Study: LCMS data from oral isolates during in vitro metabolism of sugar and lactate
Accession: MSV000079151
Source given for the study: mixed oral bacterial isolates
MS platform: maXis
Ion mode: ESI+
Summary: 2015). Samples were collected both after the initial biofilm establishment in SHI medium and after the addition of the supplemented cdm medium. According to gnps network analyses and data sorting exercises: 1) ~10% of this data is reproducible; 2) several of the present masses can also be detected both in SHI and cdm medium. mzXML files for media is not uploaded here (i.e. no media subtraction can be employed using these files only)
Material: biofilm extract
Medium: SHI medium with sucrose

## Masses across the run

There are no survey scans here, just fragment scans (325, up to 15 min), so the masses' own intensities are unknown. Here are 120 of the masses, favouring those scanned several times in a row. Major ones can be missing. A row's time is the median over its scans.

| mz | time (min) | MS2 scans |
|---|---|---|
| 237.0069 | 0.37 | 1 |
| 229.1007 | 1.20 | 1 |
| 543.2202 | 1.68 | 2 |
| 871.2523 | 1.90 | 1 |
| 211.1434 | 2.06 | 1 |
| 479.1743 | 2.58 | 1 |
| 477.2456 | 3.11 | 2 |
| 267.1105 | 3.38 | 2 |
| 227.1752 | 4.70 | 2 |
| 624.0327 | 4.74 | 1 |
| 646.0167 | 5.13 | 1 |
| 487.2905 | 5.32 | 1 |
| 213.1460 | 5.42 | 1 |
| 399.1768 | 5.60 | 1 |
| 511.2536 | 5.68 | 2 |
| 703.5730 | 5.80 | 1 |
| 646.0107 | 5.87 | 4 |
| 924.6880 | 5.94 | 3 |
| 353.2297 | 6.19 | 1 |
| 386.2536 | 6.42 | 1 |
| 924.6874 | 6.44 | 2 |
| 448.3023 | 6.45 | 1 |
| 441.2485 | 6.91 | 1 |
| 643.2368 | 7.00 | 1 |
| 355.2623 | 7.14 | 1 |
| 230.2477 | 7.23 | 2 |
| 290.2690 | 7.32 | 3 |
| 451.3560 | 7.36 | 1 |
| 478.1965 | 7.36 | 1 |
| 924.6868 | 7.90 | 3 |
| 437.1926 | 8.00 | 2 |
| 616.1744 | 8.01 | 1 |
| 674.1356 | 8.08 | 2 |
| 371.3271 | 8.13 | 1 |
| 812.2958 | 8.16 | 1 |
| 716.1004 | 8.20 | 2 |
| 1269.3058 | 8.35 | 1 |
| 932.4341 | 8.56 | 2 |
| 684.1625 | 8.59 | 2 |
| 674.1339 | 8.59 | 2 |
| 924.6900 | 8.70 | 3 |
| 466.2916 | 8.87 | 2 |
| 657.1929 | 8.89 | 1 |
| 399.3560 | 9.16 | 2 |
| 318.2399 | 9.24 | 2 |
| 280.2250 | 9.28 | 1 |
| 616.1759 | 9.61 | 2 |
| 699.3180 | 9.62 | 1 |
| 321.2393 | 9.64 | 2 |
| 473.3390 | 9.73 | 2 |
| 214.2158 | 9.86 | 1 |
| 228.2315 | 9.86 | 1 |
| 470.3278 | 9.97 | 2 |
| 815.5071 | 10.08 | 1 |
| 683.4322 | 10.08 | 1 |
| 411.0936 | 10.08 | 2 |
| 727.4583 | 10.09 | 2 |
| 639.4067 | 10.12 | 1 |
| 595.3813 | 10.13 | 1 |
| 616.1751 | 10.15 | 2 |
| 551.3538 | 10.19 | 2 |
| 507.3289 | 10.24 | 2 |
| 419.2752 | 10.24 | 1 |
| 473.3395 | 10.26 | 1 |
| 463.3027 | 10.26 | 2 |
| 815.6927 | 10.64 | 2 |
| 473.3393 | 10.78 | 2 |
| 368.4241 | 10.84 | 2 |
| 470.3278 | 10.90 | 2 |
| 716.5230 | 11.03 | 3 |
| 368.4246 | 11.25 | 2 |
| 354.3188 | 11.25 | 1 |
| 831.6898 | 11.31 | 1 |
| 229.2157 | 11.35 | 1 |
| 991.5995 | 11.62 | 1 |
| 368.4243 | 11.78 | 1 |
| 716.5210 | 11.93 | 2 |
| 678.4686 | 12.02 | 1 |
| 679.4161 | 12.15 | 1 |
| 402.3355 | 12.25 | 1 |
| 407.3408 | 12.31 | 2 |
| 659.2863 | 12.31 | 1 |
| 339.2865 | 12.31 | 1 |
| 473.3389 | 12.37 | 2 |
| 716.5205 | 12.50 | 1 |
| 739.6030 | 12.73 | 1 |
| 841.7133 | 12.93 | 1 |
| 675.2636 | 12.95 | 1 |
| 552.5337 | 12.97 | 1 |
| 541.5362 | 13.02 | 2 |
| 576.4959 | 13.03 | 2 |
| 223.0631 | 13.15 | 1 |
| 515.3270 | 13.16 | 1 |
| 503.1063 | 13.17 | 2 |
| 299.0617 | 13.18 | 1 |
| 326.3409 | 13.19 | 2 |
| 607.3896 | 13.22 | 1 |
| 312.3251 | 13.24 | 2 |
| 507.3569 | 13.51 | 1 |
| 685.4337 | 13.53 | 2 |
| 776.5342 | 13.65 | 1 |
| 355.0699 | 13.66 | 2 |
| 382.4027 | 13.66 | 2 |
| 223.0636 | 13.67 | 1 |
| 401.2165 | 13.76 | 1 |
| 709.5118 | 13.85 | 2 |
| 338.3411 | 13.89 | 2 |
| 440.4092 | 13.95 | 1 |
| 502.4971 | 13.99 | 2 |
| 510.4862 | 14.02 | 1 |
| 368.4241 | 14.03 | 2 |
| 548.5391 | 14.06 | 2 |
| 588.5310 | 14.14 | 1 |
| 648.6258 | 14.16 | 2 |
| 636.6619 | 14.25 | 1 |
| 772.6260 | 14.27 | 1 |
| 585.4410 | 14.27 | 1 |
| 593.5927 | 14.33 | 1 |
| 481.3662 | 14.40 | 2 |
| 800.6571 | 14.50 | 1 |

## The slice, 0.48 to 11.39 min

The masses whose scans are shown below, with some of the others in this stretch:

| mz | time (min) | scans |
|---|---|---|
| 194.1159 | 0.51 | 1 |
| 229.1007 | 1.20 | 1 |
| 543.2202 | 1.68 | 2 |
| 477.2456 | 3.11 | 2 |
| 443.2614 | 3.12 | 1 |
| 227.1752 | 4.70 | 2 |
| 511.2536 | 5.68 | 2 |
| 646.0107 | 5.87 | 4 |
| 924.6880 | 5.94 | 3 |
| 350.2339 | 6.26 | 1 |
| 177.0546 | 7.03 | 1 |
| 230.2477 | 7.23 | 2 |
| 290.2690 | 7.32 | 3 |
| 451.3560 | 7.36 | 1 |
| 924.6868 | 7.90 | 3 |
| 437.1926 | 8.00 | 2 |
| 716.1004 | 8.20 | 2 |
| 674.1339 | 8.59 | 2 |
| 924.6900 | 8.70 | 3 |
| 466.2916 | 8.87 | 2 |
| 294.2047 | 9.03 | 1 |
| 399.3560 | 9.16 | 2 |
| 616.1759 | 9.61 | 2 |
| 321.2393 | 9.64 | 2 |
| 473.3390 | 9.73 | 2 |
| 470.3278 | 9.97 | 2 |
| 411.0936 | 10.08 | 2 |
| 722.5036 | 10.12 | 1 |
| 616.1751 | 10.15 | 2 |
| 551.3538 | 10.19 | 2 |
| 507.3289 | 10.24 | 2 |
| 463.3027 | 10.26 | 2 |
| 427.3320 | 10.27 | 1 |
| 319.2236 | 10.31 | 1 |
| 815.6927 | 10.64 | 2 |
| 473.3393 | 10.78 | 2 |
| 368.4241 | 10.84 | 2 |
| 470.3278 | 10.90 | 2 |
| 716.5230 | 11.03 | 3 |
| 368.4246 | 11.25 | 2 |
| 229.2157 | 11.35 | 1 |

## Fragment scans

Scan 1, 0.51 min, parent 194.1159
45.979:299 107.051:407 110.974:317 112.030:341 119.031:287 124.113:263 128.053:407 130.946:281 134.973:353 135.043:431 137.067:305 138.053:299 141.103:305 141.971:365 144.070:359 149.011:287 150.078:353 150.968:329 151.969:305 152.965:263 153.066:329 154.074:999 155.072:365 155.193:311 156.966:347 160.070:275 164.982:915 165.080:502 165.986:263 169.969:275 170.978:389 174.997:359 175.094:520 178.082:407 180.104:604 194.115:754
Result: Losses from the precursor: C4H8 to 138.053. Small ions: 124.113 C8H14N+. No formula scored well. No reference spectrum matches.

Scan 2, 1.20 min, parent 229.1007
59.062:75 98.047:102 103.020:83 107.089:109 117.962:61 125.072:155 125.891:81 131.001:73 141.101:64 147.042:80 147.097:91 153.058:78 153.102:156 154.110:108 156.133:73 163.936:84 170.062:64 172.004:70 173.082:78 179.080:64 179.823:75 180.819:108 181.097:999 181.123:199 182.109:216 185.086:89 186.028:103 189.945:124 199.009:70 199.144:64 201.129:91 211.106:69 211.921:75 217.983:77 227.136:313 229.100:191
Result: Losses from the precursor: CH4S to 181.097. Small ions: 59.062 C2H7N2+. No formula scored well. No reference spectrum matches.

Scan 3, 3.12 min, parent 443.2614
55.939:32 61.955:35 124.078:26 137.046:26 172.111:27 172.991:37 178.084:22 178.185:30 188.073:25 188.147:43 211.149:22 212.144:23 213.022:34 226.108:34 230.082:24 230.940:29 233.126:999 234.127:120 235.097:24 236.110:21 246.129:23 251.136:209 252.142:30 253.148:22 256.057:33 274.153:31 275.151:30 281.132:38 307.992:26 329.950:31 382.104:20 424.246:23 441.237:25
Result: Ion formula C22H36N4NaO4+; adduct and structure open. Estimated probability 0.97.

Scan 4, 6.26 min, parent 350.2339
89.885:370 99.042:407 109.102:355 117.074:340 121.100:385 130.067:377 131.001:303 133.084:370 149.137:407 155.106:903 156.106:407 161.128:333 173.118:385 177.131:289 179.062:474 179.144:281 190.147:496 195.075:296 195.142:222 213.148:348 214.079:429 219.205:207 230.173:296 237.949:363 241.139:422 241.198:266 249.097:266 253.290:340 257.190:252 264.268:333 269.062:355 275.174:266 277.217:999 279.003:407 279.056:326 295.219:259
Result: Ion formula probably C20H32NO4+. Much of the strong signal is not assigned to this ion.

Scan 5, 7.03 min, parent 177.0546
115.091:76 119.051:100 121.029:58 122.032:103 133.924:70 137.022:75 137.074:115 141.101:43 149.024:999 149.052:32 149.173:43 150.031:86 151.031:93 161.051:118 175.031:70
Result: Ion formula probably C10H9O3+. Estimated probability 0.59.
Fragment ions: 121.029 = C7H5O2+ (loss of C3H4O) | 137.022 = C7H5O3+ (loss of C3H4) | 149.024 = C8H5O3+ (loss of C2H4)

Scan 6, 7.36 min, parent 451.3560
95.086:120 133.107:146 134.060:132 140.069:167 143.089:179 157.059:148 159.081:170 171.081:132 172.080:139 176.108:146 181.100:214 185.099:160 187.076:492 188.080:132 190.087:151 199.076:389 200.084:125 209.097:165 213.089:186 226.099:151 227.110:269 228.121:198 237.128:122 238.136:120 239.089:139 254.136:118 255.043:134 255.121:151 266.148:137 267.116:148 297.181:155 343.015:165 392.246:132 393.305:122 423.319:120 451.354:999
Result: Losses from the precursor: C2H4 to 423.319. Small ions: 95.086 C7H11+. No formula scored well. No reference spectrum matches.

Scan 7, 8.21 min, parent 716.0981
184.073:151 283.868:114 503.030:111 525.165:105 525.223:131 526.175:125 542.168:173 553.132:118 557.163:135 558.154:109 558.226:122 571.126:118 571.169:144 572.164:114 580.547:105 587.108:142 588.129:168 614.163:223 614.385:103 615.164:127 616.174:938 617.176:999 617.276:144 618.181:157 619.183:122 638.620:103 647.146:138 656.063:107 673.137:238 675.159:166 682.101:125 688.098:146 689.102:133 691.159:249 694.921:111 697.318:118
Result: Losses from the precursor: CO to 688.098, H2S to 682.101. No formula scored well. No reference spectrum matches.

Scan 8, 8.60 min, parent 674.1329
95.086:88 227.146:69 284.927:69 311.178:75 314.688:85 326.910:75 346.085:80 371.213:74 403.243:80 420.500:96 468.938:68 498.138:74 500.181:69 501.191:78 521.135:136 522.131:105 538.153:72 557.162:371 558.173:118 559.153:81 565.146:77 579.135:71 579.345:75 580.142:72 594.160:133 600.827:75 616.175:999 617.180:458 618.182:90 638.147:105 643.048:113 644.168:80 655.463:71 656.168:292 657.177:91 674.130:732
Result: Losses from the precursor: HCl to 638.147, HPO3 to 594.160. Small ions: 95.086 C7H11+. No formula scored well. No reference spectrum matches.

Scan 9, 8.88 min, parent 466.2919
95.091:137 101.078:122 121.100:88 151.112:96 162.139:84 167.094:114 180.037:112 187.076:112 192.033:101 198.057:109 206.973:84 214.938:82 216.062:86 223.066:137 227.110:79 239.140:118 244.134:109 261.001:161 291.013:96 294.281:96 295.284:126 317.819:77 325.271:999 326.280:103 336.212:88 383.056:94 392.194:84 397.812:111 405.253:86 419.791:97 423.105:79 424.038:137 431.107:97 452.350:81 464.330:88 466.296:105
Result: Fragments are those of a lysophosphatidylethanolamine. Mass fits LPE 17:1, C22H44NO7P, as [M+H]+.
Fragment ions: 121.100 = C9H13+ | 151.112 = C10H15O+ | 187.076 = C12H11O2+ | 216.062 = C5H15NO6P+ | 244.134 = C15H18NO2+ | 294.281 = C19H36NO+ | 325.271 = C20H37O3+ | 466.296 = C22H45NO7P+ (precursor)

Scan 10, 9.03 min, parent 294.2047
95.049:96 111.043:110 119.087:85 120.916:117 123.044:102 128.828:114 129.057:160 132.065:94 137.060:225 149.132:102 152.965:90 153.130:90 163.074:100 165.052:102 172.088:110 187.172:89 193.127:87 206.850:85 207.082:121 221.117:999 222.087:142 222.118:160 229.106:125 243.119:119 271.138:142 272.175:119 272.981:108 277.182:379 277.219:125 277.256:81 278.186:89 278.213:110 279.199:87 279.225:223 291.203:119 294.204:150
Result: Ranked ion formulas (unconfirmed): C17H28NO3+, score 0.30. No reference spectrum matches.

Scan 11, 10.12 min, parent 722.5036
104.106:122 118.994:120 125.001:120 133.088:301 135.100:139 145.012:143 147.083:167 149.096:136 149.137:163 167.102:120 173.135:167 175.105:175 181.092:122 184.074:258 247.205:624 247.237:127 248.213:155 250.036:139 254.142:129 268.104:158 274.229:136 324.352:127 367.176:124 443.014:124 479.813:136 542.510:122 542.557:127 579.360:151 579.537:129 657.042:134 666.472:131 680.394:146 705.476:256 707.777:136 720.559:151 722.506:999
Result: Losses from the precursor: NH3 to 705.476. Small ions: 135.100 C6H15O3+, 104.106 C5H14NO+. No formula scored well. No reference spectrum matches.

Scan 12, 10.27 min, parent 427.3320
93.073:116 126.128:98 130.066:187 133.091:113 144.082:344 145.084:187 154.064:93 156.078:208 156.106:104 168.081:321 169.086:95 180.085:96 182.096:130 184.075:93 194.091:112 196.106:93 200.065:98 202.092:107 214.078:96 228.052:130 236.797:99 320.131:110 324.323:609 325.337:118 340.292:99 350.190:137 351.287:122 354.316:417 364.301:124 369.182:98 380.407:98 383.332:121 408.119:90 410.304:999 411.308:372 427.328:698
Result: Losses from the precursor: NH3 to 410.304. Ranked ion formulas (unconfirmed): C27H43N2O2+, score 0.68; C22H43N4O4+, score 0.19; C25H44N2NaO2+, score 0.13. Under C27H43N2O2+: assigned product ions: 410.304 C27H40NO2+, 364.301 C26H38N+, 354.316 C25H40N+, 184.075 C12H10NO+, 182.096 C13H12N+, 168.081 C12H10N+, 154.064 C11H8N+, 144.082 C10H10N+, 130.066 C9H8N+, 126.128 C8H16N+. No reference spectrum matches.

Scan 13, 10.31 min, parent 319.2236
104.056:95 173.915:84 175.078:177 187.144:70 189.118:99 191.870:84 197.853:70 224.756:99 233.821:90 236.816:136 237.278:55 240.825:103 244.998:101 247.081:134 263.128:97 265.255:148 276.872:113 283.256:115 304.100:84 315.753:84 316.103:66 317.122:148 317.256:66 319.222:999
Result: Ion formula probably C18H32NaO3+. Another ion of the same compound would help confirm this. Much of the strong signal is not assigned to this ion.

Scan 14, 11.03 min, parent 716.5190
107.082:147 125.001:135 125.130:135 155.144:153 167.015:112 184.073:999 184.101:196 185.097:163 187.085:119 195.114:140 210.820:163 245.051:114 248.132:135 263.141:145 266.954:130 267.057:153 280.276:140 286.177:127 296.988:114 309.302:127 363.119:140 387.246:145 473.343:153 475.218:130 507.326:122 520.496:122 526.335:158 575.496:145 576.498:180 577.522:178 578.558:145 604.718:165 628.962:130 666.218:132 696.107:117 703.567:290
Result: Ion formula probably C39H75NO8P+. A better scan would help confirm this. Estimated probability 0.74.
Fragment ions: 125.001 = C2H6O4P+ | 155.144 = C10H19O+ | 184.073 = C5H15NO4P+ | 185.097 = C13H13O+ | 195.114 = C8H20O3P+ | 576.498 = C36H66NO4+ | 577.522 = C37H69O4+

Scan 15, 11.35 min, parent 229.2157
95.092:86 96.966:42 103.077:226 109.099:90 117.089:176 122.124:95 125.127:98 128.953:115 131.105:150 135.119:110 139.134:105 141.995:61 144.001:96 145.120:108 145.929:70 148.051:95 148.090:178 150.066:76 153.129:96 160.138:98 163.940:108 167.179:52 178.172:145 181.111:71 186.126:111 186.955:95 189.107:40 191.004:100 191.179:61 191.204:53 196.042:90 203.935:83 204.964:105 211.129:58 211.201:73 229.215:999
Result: Ion formula C14H29O2+; adduct and structure open. A better scan would help confirm this.

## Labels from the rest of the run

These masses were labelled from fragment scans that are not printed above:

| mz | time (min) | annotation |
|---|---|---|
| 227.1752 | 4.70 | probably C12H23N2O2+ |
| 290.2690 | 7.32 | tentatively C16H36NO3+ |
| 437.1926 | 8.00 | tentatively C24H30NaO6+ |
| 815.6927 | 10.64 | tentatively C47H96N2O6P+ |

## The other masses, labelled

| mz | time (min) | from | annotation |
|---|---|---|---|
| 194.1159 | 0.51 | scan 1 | no label |
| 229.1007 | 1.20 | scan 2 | no label |
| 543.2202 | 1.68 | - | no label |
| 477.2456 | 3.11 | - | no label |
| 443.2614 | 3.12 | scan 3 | C22H36N4NaO4+ |
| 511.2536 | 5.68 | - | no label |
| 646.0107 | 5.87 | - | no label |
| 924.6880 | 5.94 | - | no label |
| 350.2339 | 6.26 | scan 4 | tentatively C20H32NO4+ (the spectrum may be mixed) |
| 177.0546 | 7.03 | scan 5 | tentatively C10H9O3+ |
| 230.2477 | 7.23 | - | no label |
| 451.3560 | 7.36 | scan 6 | no label |
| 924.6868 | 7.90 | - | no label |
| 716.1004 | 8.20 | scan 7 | no label |
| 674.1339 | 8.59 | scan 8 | no label |
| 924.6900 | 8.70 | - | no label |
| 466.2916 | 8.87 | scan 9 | LPE 17:1, C22H44NO7P [M+H]+ |
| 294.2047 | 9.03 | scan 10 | no label |
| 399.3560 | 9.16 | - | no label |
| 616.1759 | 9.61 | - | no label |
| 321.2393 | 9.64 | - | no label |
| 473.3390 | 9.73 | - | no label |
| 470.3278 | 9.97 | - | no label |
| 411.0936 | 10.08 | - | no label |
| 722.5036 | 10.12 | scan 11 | no label |
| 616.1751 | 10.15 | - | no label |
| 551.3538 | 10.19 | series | probably a PEG-type polymer or detergent, in a series with steps of C2H4O |
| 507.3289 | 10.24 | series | probably a PEG-type polymer or detergent, in a series with steps of C2H4O |
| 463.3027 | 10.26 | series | probably a PEG-type polymer or detergent, in a series with steps of C2H4O |
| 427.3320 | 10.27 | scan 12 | no label |
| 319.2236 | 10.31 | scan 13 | tentatively C18H32NaO3+ (the spectrum may be mixed) |
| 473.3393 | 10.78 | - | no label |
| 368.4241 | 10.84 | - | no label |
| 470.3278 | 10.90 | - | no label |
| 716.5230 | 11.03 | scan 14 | tentatively C39H75NO8P+ |
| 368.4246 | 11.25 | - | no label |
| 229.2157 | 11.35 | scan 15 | probably C14H29O2+ |